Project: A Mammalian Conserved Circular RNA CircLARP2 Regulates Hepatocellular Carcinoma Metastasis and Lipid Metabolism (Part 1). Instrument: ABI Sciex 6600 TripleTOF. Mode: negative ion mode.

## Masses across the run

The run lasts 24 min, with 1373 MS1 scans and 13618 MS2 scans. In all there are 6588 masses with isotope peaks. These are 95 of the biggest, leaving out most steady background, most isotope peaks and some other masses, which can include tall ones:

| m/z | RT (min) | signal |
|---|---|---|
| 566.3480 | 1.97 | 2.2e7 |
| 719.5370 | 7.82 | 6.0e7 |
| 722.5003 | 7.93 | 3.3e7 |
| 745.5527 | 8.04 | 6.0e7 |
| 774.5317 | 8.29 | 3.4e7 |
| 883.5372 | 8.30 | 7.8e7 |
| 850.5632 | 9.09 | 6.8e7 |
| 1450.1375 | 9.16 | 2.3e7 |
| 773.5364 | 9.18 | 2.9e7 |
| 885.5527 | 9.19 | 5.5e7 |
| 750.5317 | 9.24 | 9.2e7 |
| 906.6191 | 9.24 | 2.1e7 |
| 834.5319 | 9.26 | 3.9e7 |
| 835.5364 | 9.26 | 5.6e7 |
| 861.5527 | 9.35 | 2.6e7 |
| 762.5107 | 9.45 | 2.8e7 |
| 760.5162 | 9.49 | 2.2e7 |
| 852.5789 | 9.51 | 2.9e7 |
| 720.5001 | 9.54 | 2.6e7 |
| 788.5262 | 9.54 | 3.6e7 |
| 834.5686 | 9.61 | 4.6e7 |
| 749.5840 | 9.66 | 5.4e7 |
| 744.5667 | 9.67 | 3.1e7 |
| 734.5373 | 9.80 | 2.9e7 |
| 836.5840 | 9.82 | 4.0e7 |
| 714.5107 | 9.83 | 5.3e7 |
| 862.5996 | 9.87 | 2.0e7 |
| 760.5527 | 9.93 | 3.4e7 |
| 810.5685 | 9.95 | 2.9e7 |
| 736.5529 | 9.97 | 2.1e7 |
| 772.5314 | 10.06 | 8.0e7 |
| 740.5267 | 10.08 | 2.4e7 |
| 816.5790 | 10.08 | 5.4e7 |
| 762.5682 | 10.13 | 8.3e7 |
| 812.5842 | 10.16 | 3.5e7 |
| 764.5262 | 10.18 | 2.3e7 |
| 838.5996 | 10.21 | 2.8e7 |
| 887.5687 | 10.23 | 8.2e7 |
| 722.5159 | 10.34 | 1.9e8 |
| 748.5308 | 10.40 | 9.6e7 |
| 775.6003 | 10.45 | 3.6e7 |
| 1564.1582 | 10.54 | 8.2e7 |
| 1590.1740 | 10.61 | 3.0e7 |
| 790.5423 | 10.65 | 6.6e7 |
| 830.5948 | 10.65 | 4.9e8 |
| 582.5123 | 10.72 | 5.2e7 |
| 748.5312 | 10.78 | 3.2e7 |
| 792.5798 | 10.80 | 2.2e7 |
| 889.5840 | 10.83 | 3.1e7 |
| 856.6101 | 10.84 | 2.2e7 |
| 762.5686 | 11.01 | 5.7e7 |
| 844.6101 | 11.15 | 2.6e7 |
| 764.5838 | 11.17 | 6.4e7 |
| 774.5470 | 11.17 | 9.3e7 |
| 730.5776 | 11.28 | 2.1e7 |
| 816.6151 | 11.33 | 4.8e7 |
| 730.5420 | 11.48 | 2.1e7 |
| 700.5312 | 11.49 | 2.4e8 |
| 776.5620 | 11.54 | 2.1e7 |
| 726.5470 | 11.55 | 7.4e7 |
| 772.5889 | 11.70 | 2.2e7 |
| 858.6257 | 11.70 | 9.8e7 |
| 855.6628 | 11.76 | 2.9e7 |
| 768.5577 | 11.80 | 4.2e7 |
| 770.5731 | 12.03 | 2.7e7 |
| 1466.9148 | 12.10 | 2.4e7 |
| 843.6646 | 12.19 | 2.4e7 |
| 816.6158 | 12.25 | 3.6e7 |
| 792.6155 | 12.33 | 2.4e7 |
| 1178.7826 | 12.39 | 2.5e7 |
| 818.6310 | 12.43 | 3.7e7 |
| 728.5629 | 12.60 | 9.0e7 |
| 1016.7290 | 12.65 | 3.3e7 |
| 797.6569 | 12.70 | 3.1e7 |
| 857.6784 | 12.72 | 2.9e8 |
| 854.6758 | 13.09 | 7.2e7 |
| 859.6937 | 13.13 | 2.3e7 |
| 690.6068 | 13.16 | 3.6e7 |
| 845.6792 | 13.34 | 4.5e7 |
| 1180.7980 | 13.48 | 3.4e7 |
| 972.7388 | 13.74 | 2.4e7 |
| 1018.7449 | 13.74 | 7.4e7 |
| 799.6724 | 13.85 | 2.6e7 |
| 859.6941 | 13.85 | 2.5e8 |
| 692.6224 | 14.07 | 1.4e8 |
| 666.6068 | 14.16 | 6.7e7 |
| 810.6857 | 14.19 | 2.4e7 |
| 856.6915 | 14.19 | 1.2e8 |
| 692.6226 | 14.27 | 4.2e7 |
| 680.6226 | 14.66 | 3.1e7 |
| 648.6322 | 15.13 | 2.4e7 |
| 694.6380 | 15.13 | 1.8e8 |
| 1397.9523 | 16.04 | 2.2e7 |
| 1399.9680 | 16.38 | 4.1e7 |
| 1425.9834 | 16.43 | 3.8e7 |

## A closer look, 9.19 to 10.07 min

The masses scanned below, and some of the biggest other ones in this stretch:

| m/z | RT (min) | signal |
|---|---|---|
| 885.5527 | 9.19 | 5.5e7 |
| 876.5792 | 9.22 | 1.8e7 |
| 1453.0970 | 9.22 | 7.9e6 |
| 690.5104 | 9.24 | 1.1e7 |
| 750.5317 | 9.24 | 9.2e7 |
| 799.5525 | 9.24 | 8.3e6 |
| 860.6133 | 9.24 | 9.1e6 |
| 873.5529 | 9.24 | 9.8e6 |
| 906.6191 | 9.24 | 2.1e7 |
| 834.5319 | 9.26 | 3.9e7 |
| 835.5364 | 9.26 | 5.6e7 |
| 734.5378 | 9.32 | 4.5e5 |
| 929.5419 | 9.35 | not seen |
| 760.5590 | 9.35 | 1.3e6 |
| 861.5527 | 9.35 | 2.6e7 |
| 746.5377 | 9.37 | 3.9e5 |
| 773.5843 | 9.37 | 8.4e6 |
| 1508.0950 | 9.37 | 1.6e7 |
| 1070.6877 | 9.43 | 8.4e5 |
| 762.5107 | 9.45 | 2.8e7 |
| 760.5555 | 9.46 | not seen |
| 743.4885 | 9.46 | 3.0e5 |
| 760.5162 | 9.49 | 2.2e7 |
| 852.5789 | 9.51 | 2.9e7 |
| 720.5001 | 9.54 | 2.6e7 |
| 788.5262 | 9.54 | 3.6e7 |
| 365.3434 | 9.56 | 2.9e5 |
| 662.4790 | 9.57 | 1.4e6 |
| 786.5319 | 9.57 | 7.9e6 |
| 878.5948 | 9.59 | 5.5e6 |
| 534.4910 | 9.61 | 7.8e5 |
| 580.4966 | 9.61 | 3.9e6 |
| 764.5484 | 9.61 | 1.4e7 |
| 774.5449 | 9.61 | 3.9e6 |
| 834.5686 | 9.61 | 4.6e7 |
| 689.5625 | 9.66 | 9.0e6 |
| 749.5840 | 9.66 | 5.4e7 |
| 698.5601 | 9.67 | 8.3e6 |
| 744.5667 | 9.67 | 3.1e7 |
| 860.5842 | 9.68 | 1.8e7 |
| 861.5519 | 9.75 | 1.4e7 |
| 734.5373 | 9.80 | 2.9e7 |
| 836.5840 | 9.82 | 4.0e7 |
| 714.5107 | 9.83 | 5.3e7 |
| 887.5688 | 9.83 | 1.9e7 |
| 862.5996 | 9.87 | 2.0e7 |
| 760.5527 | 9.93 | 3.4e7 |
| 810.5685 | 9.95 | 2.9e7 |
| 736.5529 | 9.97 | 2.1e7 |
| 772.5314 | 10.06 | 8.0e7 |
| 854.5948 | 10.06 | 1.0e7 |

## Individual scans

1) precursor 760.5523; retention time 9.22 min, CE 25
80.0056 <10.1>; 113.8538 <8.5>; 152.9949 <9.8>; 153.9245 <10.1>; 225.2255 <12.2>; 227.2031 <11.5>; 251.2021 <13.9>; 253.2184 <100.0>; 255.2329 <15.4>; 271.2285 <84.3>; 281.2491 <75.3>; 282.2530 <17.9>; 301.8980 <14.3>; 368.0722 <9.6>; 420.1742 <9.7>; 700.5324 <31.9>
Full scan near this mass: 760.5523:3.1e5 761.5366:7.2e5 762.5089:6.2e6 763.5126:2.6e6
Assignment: A weak lead: PC O-32:2, C40H78NO7P, [M+HCOO]-. Estimated probability 0.51.
Fragment ions: 227.2031 C14H27O2-; 251.2021 C16H27O2-; 253.2184 C16H29O2-; 255.2329 C16H31O2-; 271.2285 C16H31O3-; 281.2491 C18H33O2-; 700.5324 C39H75NO7P- (C2H4O2 lost)

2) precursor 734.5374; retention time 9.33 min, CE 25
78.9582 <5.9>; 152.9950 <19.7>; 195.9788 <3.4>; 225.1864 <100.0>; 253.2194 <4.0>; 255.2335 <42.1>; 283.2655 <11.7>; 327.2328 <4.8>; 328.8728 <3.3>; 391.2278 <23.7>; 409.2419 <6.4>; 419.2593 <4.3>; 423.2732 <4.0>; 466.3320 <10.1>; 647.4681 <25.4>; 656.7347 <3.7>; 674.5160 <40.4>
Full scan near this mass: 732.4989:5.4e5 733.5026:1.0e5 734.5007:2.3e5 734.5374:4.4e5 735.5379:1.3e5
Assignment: Likely formula C38H76NO7P ([M+HCOO]-, ion C39H77NO9P-). Estimated probability 0.85. Likely class: Glycerophospholipids.
Fragment ions: 225.1864 C14H25O2-; 255.2335 C16H31O2-; 283.2655 C18H35O2-; 391.2278 C19H36O6P-; 419.2593 C21H40O6P-; 466.3320 C23H49NO6P-; 647.4681 C35H68O8P- (C4H9NO lost); 674.5160 C37H73NO7P- (C2H4O2 lost)

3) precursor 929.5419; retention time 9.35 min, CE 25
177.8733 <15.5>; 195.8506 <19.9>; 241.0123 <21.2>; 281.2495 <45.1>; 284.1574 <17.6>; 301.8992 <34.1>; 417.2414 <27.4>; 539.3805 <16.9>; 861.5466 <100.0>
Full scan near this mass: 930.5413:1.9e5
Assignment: Composition C46H83NaO15P-; not identified further. This ion alone may not settle the call.

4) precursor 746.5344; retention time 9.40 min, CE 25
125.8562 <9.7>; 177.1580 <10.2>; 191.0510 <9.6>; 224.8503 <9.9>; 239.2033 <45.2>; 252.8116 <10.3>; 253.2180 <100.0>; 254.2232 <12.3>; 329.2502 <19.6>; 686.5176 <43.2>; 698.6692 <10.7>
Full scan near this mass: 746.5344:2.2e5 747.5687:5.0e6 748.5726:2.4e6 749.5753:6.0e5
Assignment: Likely formula C39H76NO7P ([M+HCOO]-, ion C40H77NO9P-). Estimated probability 0.83. Likely class: Glycerophospholipids. A better scan would help confirm this.
Fragment ions: 239.2033 C15H27O2-; 253.2180 C16H29O2-; 329.2502 C22H33O2-

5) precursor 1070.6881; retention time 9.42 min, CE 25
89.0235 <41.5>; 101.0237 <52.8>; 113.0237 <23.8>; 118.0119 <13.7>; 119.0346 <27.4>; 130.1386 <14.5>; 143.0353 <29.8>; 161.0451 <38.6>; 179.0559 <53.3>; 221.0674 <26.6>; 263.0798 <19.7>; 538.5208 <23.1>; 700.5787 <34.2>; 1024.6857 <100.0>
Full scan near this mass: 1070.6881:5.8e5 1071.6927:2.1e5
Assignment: Composition C53H100NO20-; not identified further.

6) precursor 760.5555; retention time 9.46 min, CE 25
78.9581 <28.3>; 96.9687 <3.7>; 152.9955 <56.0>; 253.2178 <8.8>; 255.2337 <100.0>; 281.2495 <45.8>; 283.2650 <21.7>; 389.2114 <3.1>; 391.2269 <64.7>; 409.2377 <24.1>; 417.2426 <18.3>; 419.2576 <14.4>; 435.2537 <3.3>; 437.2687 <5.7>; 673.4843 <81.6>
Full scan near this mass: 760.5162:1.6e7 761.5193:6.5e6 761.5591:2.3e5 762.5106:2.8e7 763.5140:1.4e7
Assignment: Best ion formula, uncertain: C41H79NO9P-. Estimated probability 0.63.
Fragment ions: 152.9955 C3H6O5P-; 253.2178 C16H29O2-; 255.2337 C16H31O2-; 281.2495 C18H33O2-; 283.2650 C18H35O2-; 391.2269 C19H36O6P-; 409.2377 C19H38O7P-; 417.2426 C21H38O6P-; 419.2576 C21H40O6P-; 437.2687 C21H42O7P-; 673.4843 C37H70O8P- (C4H9NO lost)

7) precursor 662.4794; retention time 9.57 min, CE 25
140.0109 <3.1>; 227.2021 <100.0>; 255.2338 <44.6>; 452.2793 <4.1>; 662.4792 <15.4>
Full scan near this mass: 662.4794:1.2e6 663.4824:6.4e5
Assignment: Level 3: PE 14:0_16:0 | C35H70NO8P | [M-H]-. Branching and the place of the chain on the backbone are not determined.
Fragment ions: 227.2021 C14H27O2-; 255.2338 C16H31O2-; 452.2793 C21H43NO7P-; 662.4792 C35H69NO8P- precursor

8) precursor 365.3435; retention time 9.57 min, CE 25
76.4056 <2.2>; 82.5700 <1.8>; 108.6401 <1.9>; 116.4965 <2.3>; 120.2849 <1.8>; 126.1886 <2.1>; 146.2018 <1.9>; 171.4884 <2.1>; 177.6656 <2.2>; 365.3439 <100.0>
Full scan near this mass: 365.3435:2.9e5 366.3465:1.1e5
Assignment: Composition C24H45O2-; not identified further. May be an in-source fragment.

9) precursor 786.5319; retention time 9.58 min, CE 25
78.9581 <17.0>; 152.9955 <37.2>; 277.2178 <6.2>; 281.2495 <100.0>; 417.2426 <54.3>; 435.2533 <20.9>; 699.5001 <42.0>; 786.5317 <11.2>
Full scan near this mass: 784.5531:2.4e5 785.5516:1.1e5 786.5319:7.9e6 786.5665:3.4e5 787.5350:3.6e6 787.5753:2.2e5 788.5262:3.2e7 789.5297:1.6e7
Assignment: PS 18:1_18:1, C42H78NO10P, [M-H]-; phosphatidylserine by its class-specific fragments.
Fragment ions: 152.9955 C3H6O5P-; 277.2178 C18H29O2-; 281.2495 C18H33O2-; 417.2426 C21H38O6P-; 435.2533 C21H40O7P-; 699.5001 C39H72O8P- (C3H5NO2 lost); 786.5317 C42H77NO10P- precursor

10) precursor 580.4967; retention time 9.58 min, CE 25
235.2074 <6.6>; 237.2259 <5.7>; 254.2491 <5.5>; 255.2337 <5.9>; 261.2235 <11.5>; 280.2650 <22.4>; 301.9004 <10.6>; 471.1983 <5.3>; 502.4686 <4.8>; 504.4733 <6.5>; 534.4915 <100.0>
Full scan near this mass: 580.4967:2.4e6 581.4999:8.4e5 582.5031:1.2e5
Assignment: Composition C35H66NO5-; not identified further. Estimated probability 1.00. Likely class: Fatty Acyls.
Fragment ions: 235.2074 C16H27O-; 254.2491 C16H32NO-; 255.2337 C16H31O2-; 261.2235 C18H29O-; 280.2650 C18H34NO-; 534.4915 C34H64NO3- (CH2O2 lost)

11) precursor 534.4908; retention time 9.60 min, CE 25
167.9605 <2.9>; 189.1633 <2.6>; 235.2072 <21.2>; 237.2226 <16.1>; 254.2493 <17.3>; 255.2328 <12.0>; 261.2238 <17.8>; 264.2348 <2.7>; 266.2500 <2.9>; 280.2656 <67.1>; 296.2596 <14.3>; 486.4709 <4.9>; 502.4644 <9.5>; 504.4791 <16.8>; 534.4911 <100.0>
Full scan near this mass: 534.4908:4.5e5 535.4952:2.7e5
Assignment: Appears at about the same time as scan 10, which has this ion among its fragments, so it may be a piece formed before the scan. From this scan alone: Composition C34H64NO3-; not identified further. Estimated probability 1.00. Likely class: Sphingolipids.
Fragment ions: 235.2072 C16H27O-; 237.2226 C16H29O-; 254.2493 C16H32NO-; 255.2328 C16H31O2-; 261.2238 C18H29O-; 264.2348 C17H30NO-; 266.2500 C17H32NO-; 280.2656 C18H34NO-; 296.2596 C18H34NO2-; 486.4709 C33H60NO- (CH4O2 lost); 502.4644 C33H60NO2- (CH4O lost); 504.4791 C33H62NO2- (CH2O lost); 534.4911 C34H64NO3- precursor

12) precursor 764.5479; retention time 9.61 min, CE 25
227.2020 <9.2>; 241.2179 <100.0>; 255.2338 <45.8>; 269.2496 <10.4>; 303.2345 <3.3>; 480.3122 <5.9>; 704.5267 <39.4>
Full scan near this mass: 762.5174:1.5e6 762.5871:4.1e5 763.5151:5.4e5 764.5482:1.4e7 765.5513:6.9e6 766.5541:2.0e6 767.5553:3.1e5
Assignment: PC 15:0_16:0, C39H78NO8P, [M+HCOO]-; phosphatidylcholine by its class-specific fragments.
Fragment ions: 227.2020 C14H27O2-; 241.2179 C15H29O2-; 255.2338 C16H31O2-; 269.2496 C17H33O2-; 480.3122 C23H47NO7P-; 704.5267 C38H75NO8P- (C2H4O2 lost)

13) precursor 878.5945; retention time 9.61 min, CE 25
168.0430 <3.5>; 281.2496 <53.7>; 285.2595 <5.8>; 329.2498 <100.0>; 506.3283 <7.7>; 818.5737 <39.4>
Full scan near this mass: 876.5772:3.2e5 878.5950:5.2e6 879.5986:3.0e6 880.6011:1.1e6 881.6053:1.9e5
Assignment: [M+HCOO]- of PC 18:1_22:5, C48H84NO8P (rule-based lipid annotation). Chain lengths come from the fragments; sn-positions and double-bond positions are open.
Fragment ions: 281.2496 C18H33O2-; 285.2595 C21H33-; 329.2498 C22H33O2-; 818.5737 C47H81NO8P- (C2H4O2 lost)

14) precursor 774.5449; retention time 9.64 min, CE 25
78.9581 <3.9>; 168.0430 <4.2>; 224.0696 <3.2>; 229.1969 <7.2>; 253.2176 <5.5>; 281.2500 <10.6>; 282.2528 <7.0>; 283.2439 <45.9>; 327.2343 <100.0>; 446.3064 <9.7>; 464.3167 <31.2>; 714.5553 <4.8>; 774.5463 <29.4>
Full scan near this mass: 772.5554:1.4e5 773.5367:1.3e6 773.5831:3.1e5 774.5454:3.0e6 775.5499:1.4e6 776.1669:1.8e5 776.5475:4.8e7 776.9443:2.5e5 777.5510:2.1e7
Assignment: Composition C45H77NO7P-; not identified further. Estimated probability 0.95. Likely class: Glycerophospholipids.
Fragment ions: 168.0430 C4H11NO4P-; 229.1969 C17H25-; 253.2176 C16H29O2-; 281.2500 C18H33O2-; 283.2439 C21H31-; 327.2343 C22H31O2-; 446.3064 C23H45NO5P-; 464.3167 C23H47NO6P-; 774.5463 C45H77NO7P- precursor

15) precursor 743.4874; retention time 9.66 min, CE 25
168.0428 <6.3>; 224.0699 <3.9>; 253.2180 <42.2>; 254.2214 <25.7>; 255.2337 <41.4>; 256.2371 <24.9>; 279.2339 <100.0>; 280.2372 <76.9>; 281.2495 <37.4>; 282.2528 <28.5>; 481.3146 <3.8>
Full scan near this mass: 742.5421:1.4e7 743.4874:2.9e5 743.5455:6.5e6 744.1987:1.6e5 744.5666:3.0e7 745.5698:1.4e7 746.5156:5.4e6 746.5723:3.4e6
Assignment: Best ion formula, uncertain: C40H72O10P-.
Fragment ions: 253.2180 C16H29O2-; 255.2337 C16H31O2-; 279.2339 C18H31O2-; 281.2495 C18H33O2-

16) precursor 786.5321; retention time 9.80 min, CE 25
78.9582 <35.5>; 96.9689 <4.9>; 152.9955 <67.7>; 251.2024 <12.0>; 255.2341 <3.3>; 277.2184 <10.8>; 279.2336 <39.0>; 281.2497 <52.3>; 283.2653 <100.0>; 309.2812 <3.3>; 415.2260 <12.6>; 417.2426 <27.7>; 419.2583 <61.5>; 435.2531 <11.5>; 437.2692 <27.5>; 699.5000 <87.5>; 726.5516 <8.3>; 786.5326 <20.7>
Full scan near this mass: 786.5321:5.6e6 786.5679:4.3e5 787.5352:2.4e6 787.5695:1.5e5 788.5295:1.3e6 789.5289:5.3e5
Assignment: Elutes with scan 12, and the two masses fit one molecule, C39H78NO8P, as [M+HCOO]- there and [M-H+HCOONa]- here. From this scan alone: [M-H]- of PS 36:2, C42H78NO10P (rule-based lipid annotation).
Fragment ions: 96.9689 H2O4P-; 152.9955 C3H6O5P-; 251.2024 C16H27O2-; 277.2184 C18H29O2-; 279.2336 C18H31O2-; 281.2497 C18H33O2-; 283.2653 C18H35O2-; 415.2260 C21H36O6P-; 417.2426 C21H38O6P-; 419.2583 C21H40O6P-; 435.2531 C21H40O7P-; 437.2692 C21H42O7P-; 699.5000 C39H72O8P- (C3H5NO2 lost); 786.5326 C42H77NO10P- precursor

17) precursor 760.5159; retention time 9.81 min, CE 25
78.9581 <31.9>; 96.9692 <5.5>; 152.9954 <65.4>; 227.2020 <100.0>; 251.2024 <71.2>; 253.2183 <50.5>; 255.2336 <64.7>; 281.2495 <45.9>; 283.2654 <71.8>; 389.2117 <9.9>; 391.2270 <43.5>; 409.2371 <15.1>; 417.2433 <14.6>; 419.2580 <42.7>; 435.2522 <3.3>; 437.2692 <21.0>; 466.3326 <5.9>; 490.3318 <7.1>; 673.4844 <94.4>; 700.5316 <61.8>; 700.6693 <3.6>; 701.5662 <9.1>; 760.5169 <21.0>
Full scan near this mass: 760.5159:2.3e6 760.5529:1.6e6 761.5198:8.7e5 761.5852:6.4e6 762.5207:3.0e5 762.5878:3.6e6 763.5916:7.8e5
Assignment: phosphatidylserine; PS 34:1; C40H76NO10P; [M-H]-.
Fragment ions: 96.9692 H2O4P-; 152.9954 C3H6O5P-; 227.2020 C14H27O2-; 251.2024 C16H27O2-; 253.2183 C16H29O2-; 255.2336 C16H31O2-; 281.2495 C18H33O2-; 283.2654 C18H35O2-; 389.2117 C19H34O6P-; 391.2270 C19H36O6P-; 409.2371 C19H38O7P-; 417.2433 C21H38O6P-; 419.2580 C21H40O6P-; 437.2692 C21H42O7P-; 466.3326 C23H49NO6P-; 490.3318 C25H49NO6P-; 673.4844 C37H70O8P- (C3H5NO2 lost); 760.5169 C40H75NO10P- precursor

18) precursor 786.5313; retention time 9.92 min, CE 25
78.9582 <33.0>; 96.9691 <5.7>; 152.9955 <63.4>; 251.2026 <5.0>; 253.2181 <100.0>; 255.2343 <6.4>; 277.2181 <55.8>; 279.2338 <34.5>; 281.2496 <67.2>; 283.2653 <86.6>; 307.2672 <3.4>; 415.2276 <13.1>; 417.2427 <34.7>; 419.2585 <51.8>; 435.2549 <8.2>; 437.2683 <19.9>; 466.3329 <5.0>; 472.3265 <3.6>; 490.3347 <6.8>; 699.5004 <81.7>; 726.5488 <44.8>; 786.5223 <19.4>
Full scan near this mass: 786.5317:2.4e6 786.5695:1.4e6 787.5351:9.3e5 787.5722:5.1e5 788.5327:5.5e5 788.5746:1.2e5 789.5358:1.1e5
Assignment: This mass peaks at the same time as that of scan 12, and together they fit one molecule, C39H78NO8P, as [M+HCOO]- there and [M-H+HCOONa]- here. Without that clue: PS 36:2, C42H78NO10P, [M-H]-; phosphatidylserine by its class-specific fragments.
Fragment ions: 96.9691 H2O4P-; 152.9955 C3H6O5P-; 251.2026 C16H27O2-; 253.2181 C16H29O2-; 255.2343 C16H31O2-; 277.2181 C18H29O2-; 279.2338 C18H31O2-; 281.2496 C18H33O2-; 283.2653 C18H35O2-; 415.2276 C21H36O6P-; 417.2427 C21H38O6P-; 419.2585 C21H40O6P-; 437.2683 C21H42O7P-; 466.3329 C23H49NO6P-; 699.5004 C39H72O8P- (C3H5NO2 lost); 786.5223 C42H77NO10P- precursor

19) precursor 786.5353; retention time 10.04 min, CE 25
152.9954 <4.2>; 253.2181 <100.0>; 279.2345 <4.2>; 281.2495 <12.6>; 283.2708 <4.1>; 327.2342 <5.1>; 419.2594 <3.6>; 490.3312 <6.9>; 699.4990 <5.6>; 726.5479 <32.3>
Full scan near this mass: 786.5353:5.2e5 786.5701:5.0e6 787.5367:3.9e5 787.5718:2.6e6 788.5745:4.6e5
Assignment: This mass peaks at the same time as that of scan 12, and together they fit one molecule, C39H78NO8P, as [M+HCOO]- there and [M-H+HCOONa]- here. Going by this scan only: Best ion formula, uncertain: C42H77NO10P-. Estimated probability 0.89. Likely class: Glycerophospholipids. The spectrum may be mixed.
Fragment ions: 152.9954 C3H6O5P-; 253.2181 C16H29O2-; 279.2345 C18H31O2-; 281.2495 C18H33O2-; 327.2342 C22H31O2-; 490.3312 C25H49NO6P-; 699.4990 C39H72O8P- (C3H5NO2 lost)

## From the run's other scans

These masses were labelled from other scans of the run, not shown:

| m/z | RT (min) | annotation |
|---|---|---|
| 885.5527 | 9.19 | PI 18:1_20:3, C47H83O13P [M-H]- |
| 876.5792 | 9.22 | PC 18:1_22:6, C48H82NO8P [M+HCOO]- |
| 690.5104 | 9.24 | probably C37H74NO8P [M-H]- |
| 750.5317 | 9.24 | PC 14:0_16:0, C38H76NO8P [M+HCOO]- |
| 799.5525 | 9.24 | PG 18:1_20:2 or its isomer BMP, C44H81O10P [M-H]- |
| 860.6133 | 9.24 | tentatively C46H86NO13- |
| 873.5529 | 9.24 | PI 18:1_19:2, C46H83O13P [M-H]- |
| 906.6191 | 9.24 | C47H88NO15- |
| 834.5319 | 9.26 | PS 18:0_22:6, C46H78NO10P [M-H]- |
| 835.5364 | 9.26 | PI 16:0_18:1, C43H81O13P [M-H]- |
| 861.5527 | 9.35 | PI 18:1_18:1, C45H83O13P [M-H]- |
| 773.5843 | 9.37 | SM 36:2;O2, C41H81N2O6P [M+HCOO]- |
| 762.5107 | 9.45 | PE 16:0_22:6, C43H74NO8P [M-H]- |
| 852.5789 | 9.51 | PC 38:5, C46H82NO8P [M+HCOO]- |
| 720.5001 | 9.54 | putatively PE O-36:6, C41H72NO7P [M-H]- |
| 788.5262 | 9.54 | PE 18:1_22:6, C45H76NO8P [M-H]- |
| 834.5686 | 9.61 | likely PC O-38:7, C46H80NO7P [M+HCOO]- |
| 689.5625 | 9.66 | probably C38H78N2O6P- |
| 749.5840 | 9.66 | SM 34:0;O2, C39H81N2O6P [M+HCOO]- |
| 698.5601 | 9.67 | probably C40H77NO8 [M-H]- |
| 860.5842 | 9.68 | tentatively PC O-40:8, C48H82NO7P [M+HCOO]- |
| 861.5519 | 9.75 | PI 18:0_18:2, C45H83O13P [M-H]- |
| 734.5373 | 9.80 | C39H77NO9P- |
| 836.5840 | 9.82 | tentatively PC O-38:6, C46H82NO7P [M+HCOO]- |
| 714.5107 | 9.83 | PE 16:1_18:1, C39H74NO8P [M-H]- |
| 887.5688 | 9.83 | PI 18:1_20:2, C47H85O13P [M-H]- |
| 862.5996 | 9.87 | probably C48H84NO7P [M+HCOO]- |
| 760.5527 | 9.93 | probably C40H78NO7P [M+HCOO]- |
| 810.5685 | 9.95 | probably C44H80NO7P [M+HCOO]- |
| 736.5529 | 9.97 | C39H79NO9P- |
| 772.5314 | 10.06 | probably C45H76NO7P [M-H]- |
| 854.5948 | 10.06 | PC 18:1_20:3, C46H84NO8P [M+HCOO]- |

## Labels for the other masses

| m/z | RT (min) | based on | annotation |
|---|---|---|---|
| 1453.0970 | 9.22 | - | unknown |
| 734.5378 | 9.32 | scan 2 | probably C38H76NO7P [M+HCOO]- |
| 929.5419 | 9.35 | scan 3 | probably C46H83NaO15P- (not in the survey scan, so doubtful) |
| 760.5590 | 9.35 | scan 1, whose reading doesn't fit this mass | unknown |
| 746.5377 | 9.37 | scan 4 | probably C39H76NO7P [M+HCOO]- |
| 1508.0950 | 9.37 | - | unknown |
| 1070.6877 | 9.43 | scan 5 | probably C53H100NO20- |
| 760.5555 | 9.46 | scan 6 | tentatively C41H79NO9P- (not in the survey scan, so doubtful) |
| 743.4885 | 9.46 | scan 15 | tentatively C40H72O10P- |
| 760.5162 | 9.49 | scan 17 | PS 34:1, C40H76NO10P [M-H]- |
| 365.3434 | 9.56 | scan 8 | probably C24H45O2- |
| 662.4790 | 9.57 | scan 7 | PE 14:0_16:0, C35H70NO8P [M-H]- |
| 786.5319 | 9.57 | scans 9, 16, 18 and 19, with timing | PS 18:1_18:1, C42H78NO10P [M-H]-, though it may just be [M-H+HCOONa]- of the molecule that gives 764.5484 (PC 15:0_16:0) |
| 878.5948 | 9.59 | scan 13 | PC 18:1_22:5, C48H84NO8P [M+HCOO]- |
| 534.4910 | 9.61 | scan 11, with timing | C34H64NO3-, probably an in-source fragment of the molecule that gives 580.4966 (C35H66NO5-) |
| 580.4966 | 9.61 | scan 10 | C35H66NO5- |
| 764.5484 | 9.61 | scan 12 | PC 15:0_16:0, C39H78NO8P [M+HCOO]- |
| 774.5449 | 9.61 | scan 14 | C45H77NO7P- |
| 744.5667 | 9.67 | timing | probably [M+HCOO]- of the molecule that gives 698.5601 (C40H77NO8) |

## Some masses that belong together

- At 9.67 min, 2 masses probably come from one molecule, C40H77NO8: 698.5601 [M-H]- and 744.5667 [M+HCOO]-.